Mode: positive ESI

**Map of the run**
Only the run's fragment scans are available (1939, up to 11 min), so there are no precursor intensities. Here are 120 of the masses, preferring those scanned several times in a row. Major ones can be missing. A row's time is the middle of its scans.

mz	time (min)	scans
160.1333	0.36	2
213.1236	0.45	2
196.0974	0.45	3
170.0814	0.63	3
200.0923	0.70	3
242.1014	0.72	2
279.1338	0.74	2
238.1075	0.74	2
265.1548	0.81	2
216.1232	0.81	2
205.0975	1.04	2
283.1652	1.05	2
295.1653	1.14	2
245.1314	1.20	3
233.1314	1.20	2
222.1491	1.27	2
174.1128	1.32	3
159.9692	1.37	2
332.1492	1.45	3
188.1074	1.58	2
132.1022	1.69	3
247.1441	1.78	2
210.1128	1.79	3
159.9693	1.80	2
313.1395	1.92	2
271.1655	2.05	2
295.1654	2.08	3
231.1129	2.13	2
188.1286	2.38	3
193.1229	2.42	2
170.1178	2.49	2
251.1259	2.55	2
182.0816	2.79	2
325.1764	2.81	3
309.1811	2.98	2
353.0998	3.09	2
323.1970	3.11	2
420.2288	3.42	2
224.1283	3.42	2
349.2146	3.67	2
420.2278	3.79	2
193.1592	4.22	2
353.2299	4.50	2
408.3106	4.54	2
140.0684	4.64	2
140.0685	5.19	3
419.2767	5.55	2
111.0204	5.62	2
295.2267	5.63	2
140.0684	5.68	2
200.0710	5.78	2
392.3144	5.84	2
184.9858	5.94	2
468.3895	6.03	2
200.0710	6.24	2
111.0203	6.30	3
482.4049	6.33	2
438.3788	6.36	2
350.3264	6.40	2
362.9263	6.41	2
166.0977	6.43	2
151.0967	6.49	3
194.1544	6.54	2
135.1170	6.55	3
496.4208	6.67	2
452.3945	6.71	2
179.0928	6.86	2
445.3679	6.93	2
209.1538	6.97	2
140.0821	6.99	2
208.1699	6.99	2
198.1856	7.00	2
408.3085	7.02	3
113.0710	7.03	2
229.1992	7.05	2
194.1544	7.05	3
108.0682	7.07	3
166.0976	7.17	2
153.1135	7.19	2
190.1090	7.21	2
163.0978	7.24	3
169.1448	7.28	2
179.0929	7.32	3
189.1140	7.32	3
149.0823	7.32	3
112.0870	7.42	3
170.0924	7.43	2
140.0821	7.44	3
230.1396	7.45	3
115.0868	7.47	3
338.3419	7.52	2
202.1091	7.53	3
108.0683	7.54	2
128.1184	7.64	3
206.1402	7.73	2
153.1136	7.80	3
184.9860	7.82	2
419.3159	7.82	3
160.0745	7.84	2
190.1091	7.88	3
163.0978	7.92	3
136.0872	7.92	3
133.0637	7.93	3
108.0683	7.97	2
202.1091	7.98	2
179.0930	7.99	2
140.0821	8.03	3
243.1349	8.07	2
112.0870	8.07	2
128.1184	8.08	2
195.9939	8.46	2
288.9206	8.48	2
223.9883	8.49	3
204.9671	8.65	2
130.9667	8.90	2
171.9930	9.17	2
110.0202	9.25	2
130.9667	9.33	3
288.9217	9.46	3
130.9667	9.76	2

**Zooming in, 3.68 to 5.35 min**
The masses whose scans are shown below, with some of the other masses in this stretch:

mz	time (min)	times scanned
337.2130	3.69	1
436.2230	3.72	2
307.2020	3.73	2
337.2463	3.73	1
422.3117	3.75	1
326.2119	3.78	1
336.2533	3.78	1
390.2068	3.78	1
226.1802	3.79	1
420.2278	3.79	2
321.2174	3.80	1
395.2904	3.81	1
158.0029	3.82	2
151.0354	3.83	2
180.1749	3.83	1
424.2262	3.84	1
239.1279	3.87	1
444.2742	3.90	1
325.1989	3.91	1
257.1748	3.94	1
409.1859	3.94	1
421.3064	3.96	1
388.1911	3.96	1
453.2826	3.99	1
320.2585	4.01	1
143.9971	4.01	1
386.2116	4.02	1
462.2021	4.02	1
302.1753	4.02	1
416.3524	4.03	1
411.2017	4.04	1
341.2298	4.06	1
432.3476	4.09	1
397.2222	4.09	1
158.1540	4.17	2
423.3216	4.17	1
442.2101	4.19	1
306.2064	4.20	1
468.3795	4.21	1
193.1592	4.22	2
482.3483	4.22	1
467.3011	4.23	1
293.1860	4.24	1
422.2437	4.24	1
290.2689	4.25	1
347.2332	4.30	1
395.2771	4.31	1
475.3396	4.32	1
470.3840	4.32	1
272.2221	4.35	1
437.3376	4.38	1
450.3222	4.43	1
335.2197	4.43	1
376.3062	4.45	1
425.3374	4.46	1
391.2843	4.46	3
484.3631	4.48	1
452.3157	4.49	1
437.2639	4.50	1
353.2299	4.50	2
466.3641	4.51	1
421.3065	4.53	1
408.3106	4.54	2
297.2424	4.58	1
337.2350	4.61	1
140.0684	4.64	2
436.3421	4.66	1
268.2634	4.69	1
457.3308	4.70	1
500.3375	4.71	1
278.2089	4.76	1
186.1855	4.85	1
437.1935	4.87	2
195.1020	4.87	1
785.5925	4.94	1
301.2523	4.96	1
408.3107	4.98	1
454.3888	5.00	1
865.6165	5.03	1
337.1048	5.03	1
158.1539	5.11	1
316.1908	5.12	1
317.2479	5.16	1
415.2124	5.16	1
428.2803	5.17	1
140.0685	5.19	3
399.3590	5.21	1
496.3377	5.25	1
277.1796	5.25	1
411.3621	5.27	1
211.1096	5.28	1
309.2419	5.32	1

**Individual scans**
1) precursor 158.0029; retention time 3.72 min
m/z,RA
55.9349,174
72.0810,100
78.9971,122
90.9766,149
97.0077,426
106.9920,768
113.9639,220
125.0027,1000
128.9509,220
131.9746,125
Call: Formula: undetermined. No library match.

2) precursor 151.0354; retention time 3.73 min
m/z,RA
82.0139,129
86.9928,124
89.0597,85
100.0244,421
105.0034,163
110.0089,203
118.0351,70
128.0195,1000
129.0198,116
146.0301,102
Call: Reads as magnesium adduct ion (MgC5H7N2O2+).

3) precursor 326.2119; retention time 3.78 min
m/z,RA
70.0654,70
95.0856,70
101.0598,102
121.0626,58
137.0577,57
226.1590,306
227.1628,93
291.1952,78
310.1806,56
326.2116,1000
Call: Fragments with one fitting formula: 101.0598 C5H9O2+, 95.0856 C7H11+, 70.0654 C4H8N+. Often a marker: 70.0654 (proline immonium); isomers are possible. Formula: undetermined. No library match.

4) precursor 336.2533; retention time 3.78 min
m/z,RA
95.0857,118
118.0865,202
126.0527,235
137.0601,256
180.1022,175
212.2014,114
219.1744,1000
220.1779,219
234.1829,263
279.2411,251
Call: Likely formula C20H33NO3 ([M+H]+, ion C20H34NO3+).
Assigned peaks: 95.0857 = C7H11+ | 118.0865 = C5H12NO2+ | 137.0601 = C8H9O2+ | 180.1022 = C10H14NO2+ | 212.2014 = C13H26NO+ | 219.1744 = C15H23O+

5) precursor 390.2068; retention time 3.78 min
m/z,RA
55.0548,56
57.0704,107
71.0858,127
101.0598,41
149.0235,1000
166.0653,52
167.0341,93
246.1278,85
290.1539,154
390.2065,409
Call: Precursor ion composition C25H28NO3+; no structure assigned.
Assigned peaks: 55.0548 = C4H7+ | 57.0704 = C4H9+ | 71.0858 = C5H11+ | 101.0598 = C5H9O2+ | 149.0235 = C8H5O3+ | 166.0653 = C12H8N+ | 246.1278 = C18H16N+ | 290.1539 = C20H20NO+ | 390.2065 = precursor

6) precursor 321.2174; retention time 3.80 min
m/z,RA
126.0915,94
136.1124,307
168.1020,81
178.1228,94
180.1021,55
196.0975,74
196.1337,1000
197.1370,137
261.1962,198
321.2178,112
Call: Best ion formula, uncertain: C18H29N2O3+.
Assigned peaks: 126.0915 = C7H12NO+ | 136.1124 = C9H14N+ | 168.1020 = C9H14NO2+ | 178.1228 = C11H16NO+ | 180.1021 = C10H14NO2+ | 196.0975 = C10H14NO3+ | 196.1337 = C11H18NO2+ | 261.1962 = C16H25N2O+ (C2H4O2 lost) | 321.2178 = precursor

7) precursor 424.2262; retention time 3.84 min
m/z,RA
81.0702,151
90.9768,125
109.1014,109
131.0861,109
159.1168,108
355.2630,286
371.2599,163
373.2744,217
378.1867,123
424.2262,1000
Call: Fragments with one fitting formula: 159.1168 C12H15+, 131.0861 C10H11+, 109.1014 C8H13+, 81.0702 C6H9+. Formula: undetermined. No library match.

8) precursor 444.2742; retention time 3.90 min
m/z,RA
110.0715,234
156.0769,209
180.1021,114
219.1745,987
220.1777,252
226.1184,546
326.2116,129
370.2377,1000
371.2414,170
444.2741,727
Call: Best ion formula, uncertain: C26H38NO5+.
Assigned peaks: 180.1021 = C10H14NO2+ | 219.1745 = C15H23O+ | 326.2116 = C21H28NO2+ | 370.2377 = C23H32NO3+ (C3H6O2 lost) | 444.2741 = precursor

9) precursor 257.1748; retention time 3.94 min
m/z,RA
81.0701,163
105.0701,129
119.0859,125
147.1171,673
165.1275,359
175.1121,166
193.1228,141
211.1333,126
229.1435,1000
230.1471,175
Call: Likely formula C14H24O4 ([M+H]+, ion C14H25O4+).
Assigned peaks: 81.0701 = C6H9+ | 105.0701 = C8H9+ | 119.0859 = C9H11+ | 147.1171 = C11H15+ | 165.1275 = C11H17O+ (C3H8O3 lost) | 175.1121 = C12H15O+ | 193.1228 = C12H17O2+ | 211.1333 = C12H19O3+ (C2H6O lost) | 229.1435 = C12H21O4+ (C2H4 lost)

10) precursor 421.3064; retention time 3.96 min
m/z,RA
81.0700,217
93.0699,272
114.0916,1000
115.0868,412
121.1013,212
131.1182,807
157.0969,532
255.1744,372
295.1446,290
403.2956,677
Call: C24H41N2O4+ fits the precursor's mass; [M+H]+ of C24H40N2O4. Structure not assigned.
Assigned peaks: 81.0700 = C6H9+ | 93.0699 = C7H9+ | 114.0916 = C6H12NO+ | 115.0868 = C5H11N2O+ | 121.1013 = C9H13+ | 131.1182 = C6H15N2O+ | 157.0969 = C7H13N2O2+ | 403.2956 = C24H39N2O3+ (H2O lost)

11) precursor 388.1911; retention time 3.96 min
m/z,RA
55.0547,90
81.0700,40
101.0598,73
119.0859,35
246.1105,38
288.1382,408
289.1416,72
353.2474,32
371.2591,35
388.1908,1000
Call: Tentative formulas, best first: C25H26NO3+, score 0.67. Assuming C25H26NO3+: fragment formulas: 288.1382 C20H18NO+, 119.0859 C9H11+, 101.0598 C5H9O2+, 81.0700 C6H9+, 55.0547 C4H7+. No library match.

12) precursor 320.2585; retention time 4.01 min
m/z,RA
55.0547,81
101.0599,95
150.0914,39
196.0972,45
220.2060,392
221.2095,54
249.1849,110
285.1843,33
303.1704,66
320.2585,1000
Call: Composition C20H34NO2+; not identified further.
Assigned peaks: 55.0547 = C4H7+ | 101.0599 = C5H9O2+ | 150.0914 = C9H12NO+ | 220.2060 = C15H26N+ | 249.1849 = C16H25O2+ (C4H9N lost) | 320.2585 = precursor

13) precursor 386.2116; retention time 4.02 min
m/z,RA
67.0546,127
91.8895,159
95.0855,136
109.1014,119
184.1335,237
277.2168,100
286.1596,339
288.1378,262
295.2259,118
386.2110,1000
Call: Tentative formulas, best first: C26H28NO2+, score 0.72. Assuming C26H28NO2+: fragments: 288.1378 C20H18NO+, 286.1596 C21H20N+, 184.1335 C10H18NO2+, 109.1014 C8H13+, 95.0855 C7H11+, 67.0546 C5H7+. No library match.

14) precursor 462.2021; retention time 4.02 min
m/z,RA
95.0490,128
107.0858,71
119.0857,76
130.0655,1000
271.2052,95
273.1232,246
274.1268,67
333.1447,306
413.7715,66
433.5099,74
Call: Composition C26H28N3O5+; not identified further.
Assigned peaks: 95.0490 = C6H7O+ | 107.0858 = C8H11+ | 119.0857 = C9H11+ | 130.0655 = C9H8N+ | 273.1232 = C15H17N2O3+ | 333.1447 = C17H21N2O5+

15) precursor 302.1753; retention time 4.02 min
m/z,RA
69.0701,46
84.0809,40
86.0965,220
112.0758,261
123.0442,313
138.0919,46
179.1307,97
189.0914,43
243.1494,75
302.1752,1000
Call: Likely formula C18H23NO3 ([M+H]+, ion C18H24NO3+).
Assigned peaks: 69.0701 = C5H9+ | 84.0809 = C5H10N+ | 86.0965 = C5H12N+ | 112.0758 = C6H10NO+ | 123.0442 = C7H7O2+ | 138.0919 = C8H12NO+ | 179.1307 = C11H17NO+• | 189.0914 = C12H13O2+ | 302.1752 = precursor
Candidates for C18H23NO3 [M+H]+, with the chance of each: O=C(C=CC=CCCc1ccc(O)c(O)c1)N1CCCCC1 (in silico): 0.19 | none of these: 0.81

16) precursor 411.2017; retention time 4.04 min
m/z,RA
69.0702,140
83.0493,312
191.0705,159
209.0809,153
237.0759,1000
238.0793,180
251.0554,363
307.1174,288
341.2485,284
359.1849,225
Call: Best ion formula, uncertain: C21H31O8+.
Assigned peaks: 69.0702 = C5H9+ | 83.0493 = C5H7O+ | 191.0705 = C11H11O3+ | 209.0809 = C11H13O4+ | 237.0759 = C12H13O5+ | 251.0554 = C12H11O6+ | 307.1174 = C16H19O6+

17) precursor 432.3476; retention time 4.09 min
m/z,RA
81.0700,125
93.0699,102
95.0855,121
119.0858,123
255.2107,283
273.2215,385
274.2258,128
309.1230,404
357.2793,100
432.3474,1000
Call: Composition C27H46NO3+; not identified further.
Assigned peaks: 81.0700 = C6H9+ | 93.0699 = C7H9+ | 95.0855 = C7H11+ | 119.0858 = C9H11+ | 255.2107 = C19H27+ | 273.2215 = C19H29O+ | 357.2793 = C24H37O2+ (C3H9NO lost) | 432.3474 = precursor

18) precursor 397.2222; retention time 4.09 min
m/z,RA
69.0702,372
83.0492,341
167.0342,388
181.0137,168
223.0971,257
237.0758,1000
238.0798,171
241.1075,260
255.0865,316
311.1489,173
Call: Likely formula C21H32O7 ([M+H]+, ion C21H33O7+).
Assigned peaks: 69.0702 = C5H9+ | 83.0492 = C5H7O+ | 167.0342 = C8H7O4+ | 181.0137 = C8H5O5+ | 223.0971 = C12H15O4+ | 237.0758 = C12H13O5+ | 241.1075 = C12H17O5+ | 255.0865 = C12H15O6+ | 311.1489 = C16H23O6+ (C5H10O lost)

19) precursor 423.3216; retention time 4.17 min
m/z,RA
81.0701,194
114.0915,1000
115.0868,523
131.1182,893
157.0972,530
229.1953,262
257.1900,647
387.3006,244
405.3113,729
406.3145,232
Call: Composition C24H43N2O4+; not identified further.
Assigned peaks: 81.0701 = C6H9+ | 114.0915 = C6H12NO+ | 115.0868 = C5H11N2O+ | 131.1182 = C6H15N2O+ | 157.0972 = C7H13N2O2+ | 229.1953 = C17H25+ | 387.3006 = C24H39N2O2+ (2 H2O lost) | 405.3113 = C24H41N2O3+ (H2O lost)

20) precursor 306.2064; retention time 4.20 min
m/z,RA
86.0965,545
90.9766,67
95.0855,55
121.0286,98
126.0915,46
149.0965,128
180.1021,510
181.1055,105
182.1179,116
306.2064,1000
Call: Composition C18H28NO3+; not identified further.
Assigned peaks: 86.0965 = C5H12N+ | 95.0855 = C7H11+ | 121.0286 = C7H5O2+ | 126.0915 = C7H12NO+ | 149.0965 = C10H13O+ | 180.1021 = C10H14NO2+ | 182.1179 = C10H16NO2+ | 306.2064 = precursor

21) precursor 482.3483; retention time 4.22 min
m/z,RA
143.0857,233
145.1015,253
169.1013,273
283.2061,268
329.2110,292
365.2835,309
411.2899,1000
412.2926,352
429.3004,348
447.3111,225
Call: Likely formula C27H44O6 ([M+NH4]+, ion C27H48NO6+).
Assigned peaks: 143.0857 = C11H11+ | 145.1015 = C11H13+ | 169.1013 = C13H13+ | 365.2835 = C26H37O+ | 411.2899 = C27H39O3+ | 429.3004 = C27H41O4+ (2 H2O + NH3 lost) | 447.3111 = C27H43O5+ (H2O + NH3 lost)
Candidates for C27H44O6 [M+NH4]+, with the chance of each: Ecdysone, CC(C(O)CCC(C)(C)O)C1CCC2(O)C3=CC(=O)C4CC(O)C(O)CC4(C)C3CCC12C: 0.15 | Ponasterone A, CC(C)CCC(O)C(C)(O)C1CCC2(O)C3=CC(=O)C4CC(O)C(O)CC4(C)C3CCC12C: 0.08 | CC(=CCCC(C)C1CCC2C3C(O)CC4CC(O)CC(O)C4(C)C3CC(O)C12C)C(=O)O: 0.03 | none of these: 0.74

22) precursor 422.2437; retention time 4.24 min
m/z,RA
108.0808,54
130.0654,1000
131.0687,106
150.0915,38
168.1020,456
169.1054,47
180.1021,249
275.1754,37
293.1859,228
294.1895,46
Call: Likely formula C25H31N3O3 ([M+H]+, ion C25H32N3O3+).
Assigned peaks: 108.0808 = C7H10N+ | 130.0654 = C9H8N+ | 168.1020 = C9H14NO2+ | 180.1021 = C10H14NO2+ | 293.1859 = C16H25N2O3+

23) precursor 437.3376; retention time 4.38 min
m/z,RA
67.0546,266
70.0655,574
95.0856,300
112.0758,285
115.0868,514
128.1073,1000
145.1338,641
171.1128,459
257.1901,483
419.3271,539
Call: Likely formula C25H44N2O4 ([M+H]+, ion C25H45N2O4+).
Assigned peaks: 67.0546 = C5H7+ | 70.0655 = C4H8N+ | 95.0856 = C7H11+ | 112.0758 = C6H10NO+ | 115.0868 = C5H11N2O+ | 128.1073 = C7H14NO+ | 145.1338 = C7H17N2O+ | 171.1128 = C8H15N2O2+ | 419.3271 = C25H43N2O3+ (H2O lost)

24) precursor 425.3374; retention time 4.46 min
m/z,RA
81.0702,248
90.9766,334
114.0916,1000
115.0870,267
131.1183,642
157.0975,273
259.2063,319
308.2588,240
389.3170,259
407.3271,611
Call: Best ion formula, uncertain: C24H45N2O4+.
Assigned peaks: 81.0702 = C6H9+ | 114.0916 = C6H12NO+ | 115.0870 = C5H11N2O+ | 131.1183 = C6H15N2O+ | 157.0975 = C7H13N2O2+ | 308.2588 = C19H34NO2+ | 389.3170 = C24H41N2O2+ (2 H2O lost) | 407.3271 = C24H43N2O3+ (H2O lost)

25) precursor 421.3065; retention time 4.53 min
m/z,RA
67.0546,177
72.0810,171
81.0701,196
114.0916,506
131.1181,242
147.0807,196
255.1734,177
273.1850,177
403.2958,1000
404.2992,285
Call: Best ion formula, uncertain: C24H41N2O4+.
Assigned peaks: 67.0546 = C5H7+ | 72.0810 = C4H10N+ | 81.0701 = C6H9+ | 114.0916 = C6H12NO+ | 131.1181 = C6H15N2O+ | 147.0807 = C10H11O+ | 273.1850 = C18H25O2+ | 403.2958 = C24H39N2O3+ (H2O lost)
Candidates, with the chance of each: Edifolone, CC12CCC3C(CC=C4CC5(CCC43CCN)OCCO5)C1CCC21OCCO1 as [M+NH4]+: 0.07 | CNCCCONC1=CC2C(O)(CO)CC3C4CCC(=O)C4(C)CCC3C2(C)CC1 as [M+H]+: 0.04 | none of these: 0.89

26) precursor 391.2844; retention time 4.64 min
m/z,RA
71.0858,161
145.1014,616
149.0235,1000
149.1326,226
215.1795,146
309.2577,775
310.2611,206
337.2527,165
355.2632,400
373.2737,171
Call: Composition C24H39O4+; not identified further. Likely class: Steroids and steroid derivatives.
Assigned peaks: 71.0858 = C5H11+ | 145.1014 = C11H13+ | 149.0235 = C8H5O3+ | 149.1326 = C11H17+ | 215.1795 = C16H23+ | 309.2577 = C23H33+ | 337.2527 = C24H33O+ (3 H2O lost) | 355.2632 = C24H35O2+ (2 H2O lost) | 373.2737 = C24H37O3+ (H2O lost)

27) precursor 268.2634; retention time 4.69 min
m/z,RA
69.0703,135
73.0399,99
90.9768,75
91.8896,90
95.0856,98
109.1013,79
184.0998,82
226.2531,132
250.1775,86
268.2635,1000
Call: Best ion formula, uncertain: C17H34NO+.
Assigned peaks: 69.0703 = C5H9+ | 95.0856 = C7H11+ | 109.1013 = C8H13+ | 226.2531 = C15H32N+ (C2H2O lost) | 268.2635 = precursor

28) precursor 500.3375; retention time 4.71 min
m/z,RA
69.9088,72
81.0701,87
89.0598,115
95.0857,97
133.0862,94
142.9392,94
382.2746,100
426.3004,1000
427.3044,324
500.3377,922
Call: Fragments with one fitting formula: 133.0862 C6H13O3+, 95.0857 C7H11+, 89.0598 C4H9O2+, 81.0701 C6H9+. Formula: undetermined. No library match.

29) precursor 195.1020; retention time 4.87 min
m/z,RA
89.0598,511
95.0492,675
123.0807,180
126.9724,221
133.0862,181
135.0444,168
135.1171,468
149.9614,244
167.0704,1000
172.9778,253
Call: Likely formula C11H14O3 ([M+H]+, ion C11H15O3+).
Assigned peaks: 95.0492 = C6H7O+ | 123.0807 = C8H11O+ (C3H4O2 lost) | 135.0444 = C8H7O2+ (C3H8O lost) | 167.0704 = C9H11O3+ (C2H4 lost)
Candidates for C11H14O3 [M+H]+, with the chance of each: Ethyl 4-ethoxybenzoate, CCOC(=O)c1ccc(OCC)cc1: 0.21 | Deoxyarbutin, Oc1ccc(OC2CCCCO2)cc1: 0.07 | none of these: 0.72

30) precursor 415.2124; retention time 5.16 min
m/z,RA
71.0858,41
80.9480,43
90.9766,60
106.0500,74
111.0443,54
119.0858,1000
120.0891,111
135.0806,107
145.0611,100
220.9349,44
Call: Best ion formula, uncertain: C24H31O6+.
Assigned peaks: 71.0858 = C5H11+ | 111.0443 = C6H7O2+ | 119.0858 = C9H11+ | 135.0806 = C9H11O+

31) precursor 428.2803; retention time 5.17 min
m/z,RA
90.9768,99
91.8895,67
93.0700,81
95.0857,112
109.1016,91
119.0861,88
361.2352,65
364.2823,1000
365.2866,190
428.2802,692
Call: Fragments with one fitting formula: 119.0861 C9H11+, 109.1016 C8H13+, 95.0857 C7H11+, 93.0700 C7H9+. Formula: undetermined. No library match.

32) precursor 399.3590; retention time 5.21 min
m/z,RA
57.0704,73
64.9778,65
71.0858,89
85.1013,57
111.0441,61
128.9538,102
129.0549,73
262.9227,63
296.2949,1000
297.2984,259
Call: Likely pendecamaine, CCCCCCCCCCCCCCCC(=O)NCCC[N+](C)(C)CC(=O)[O-] or a close isomer (C23H46N2O3, [M+H]+).
Assigned peaks: 57.0704 = C4H9+ | 71.0858 = C5H11+ | 85.1013 = C6H13+ | 111.0441 = C6H7O2+ | 129.0549 = C6H9O3+ | 296.2949 = C19H38NO+

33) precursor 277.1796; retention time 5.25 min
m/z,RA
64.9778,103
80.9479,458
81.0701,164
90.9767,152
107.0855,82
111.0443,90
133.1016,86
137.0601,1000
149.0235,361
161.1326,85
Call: Likely formula C17H24O3 ([M+H]+, ion C17H25O3+).
Assigned peaks: 81.0701 = C6H9+ | 107.0855 = C8H11+ | 111.0443 = C6H7O2+ | 133.1016 = C10H13+ | 137.0601 = C8H9O2+ | 149.0235 = C8H5O3+ | 161.1326 = C12H17+

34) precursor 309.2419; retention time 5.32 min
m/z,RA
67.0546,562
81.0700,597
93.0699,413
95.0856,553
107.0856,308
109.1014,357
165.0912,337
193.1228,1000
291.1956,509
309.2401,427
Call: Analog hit: b-Caryophyllene oxide | C=C1CCC2OC2(C)CCC2C1CC2(C)C | [M+H]+ | delta +88.0524 | +C4H8O2. Ion C19H33O3+, neutral C19H32O3. Treat the relationship as a lead only.
Assigned peaks: 67.0546 = C5H7+ | 81.0700 = C6H9+ | 93.0699 = C7H9+ | 95.0856 = C7H11+ | 107.0856 = C8H11+ | 109.1014 = C8H13+ | 165.0912 = C10H13O2+ | 193.1228 = C12H17O2+ | 309.2401 = precursor

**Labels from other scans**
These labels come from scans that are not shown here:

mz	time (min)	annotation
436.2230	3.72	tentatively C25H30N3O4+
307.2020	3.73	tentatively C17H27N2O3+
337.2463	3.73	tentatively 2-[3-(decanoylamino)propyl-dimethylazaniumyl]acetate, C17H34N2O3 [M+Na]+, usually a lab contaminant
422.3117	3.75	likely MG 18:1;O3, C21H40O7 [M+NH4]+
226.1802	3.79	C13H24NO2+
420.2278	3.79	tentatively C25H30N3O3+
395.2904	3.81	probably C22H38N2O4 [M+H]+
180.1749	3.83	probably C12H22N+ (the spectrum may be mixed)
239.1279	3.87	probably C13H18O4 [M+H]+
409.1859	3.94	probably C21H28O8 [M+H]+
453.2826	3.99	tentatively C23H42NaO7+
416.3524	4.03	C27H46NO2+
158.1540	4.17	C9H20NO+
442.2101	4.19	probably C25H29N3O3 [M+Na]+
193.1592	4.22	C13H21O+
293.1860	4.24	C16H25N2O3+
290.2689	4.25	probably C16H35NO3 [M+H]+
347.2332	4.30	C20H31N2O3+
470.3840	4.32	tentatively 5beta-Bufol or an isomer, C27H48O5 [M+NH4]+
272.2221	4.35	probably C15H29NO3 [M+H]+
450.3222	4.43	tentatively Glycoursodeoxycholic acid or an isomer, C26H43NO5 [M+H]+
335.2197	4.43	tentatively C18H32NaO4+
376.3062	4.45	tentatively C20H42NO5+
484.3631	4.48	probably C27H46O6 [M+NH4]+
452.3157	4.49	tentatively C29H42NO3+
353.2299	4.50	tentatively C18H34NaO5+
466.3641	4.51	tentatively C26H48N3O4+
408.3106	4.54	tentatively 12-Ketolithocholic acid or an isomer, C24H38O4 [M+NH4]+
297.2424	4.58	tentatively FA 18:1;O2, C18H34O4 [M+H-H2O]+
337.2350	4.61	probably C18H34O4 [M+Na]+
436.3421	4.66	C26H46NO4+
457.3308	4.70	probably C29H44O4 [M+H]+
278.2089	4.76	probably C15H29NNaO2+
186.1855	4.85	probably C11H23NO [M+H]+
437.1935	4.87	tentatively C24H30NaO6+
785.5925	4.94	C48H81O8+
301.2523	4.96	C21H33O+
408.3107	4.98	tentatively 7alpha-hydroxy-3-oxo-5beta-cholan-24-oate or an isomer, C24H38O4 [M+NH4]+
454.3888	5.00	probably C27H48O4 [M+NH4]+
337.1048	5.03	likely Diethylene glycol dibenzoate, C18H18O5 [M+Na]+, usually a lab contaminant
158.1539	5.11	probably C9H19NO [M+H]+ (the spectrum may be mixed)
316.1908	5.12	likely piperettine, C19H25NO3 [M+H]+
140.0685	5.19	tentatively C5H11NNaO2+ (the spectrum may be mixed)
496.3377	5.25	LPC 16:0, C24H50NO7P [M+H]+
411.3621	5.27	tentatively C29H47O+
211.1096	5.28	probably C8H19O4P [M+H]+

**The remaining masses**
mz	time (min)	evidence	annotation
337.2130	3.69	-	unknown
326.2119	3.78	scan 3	unknown
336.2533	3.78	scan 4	probably C20H33NO3 [M+H]+
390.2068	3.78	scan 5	C25H28NO3+
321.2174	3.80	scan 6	tentatively C18H29N2O3+
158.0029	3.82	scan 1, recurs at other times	unknown (perhaps background, or a peak's tail)
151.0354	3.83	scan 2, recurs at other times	probably a magnesium adduct ion (perhaps background, or a peak's tail)
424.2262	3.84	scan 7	unknown
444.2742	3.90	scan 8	tentatively C26H38NO5+
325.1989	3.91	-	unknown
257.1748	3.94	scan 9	probably C14H24O4 [M+H]+
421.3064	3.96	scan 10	probably C24H40N2O4 [M+H]+
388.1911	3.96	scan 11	unknown
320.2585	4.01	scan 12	C20H34NO2+
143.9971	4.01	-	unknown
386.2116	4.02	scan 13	unknown
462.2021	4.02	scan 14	C26H28N3O5+
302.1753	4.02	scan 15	probably C18H23NO3 [M+H]+
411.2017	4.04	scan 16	tentatively C21H31O8+
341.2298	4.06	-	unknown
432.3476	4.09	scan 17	C27H46NO3+
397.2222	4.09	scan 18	probably C21H32O7 [M+H]+
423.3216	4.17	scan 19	C24H43N2O4+
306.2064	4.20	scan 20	C18H28NO3+
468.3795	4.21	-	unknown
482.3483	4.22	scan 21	probably C27H44O6 [M+NH4]+
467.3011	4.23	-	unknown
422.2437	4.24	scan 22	probably C25H31N3O3 [M+H]+
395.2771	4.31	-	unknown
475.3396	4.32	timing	probably [M+Na]+ of the molecule that gives 470.3840 (tentatively 5beta-Bufol or an isomer)
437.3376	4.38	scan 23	probably C25H44N2O4 [M+H]+
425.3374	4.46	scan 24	tentatively C24H45N2O4+
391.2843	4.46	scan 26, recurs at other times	C24H39O4+ (perhaps background, or a peak's tail)
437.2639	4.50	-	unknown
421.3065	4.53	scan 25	tentatively C24H41N2O4+
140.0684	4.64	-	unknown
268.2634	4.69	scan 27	tentatively C17H34NO+
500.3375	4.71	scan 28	unknown
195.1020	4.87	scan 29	probably C11H14O3 [M+H]+
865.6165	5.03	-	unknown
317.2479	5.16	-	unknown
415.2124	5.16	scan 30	tentatively C24H31O6+
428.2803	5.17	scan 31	unknown
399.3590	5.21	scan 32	likely pendecamaine or an isomer, C23H46N2O3 [M+H]+, usually a lab contaminant
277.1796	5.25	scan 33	probably C17H24O3 [M+H]+
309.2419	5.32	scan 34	probably C19H32O3 [M+H]+

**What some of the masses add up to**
- At 4.32 min, 2 masses probably come from one molecule, tentatively 5beta-Bufol or an isomer (C27H48O5): 470.3840 [M+NH4]+ and 475.3396 [M+Na]+.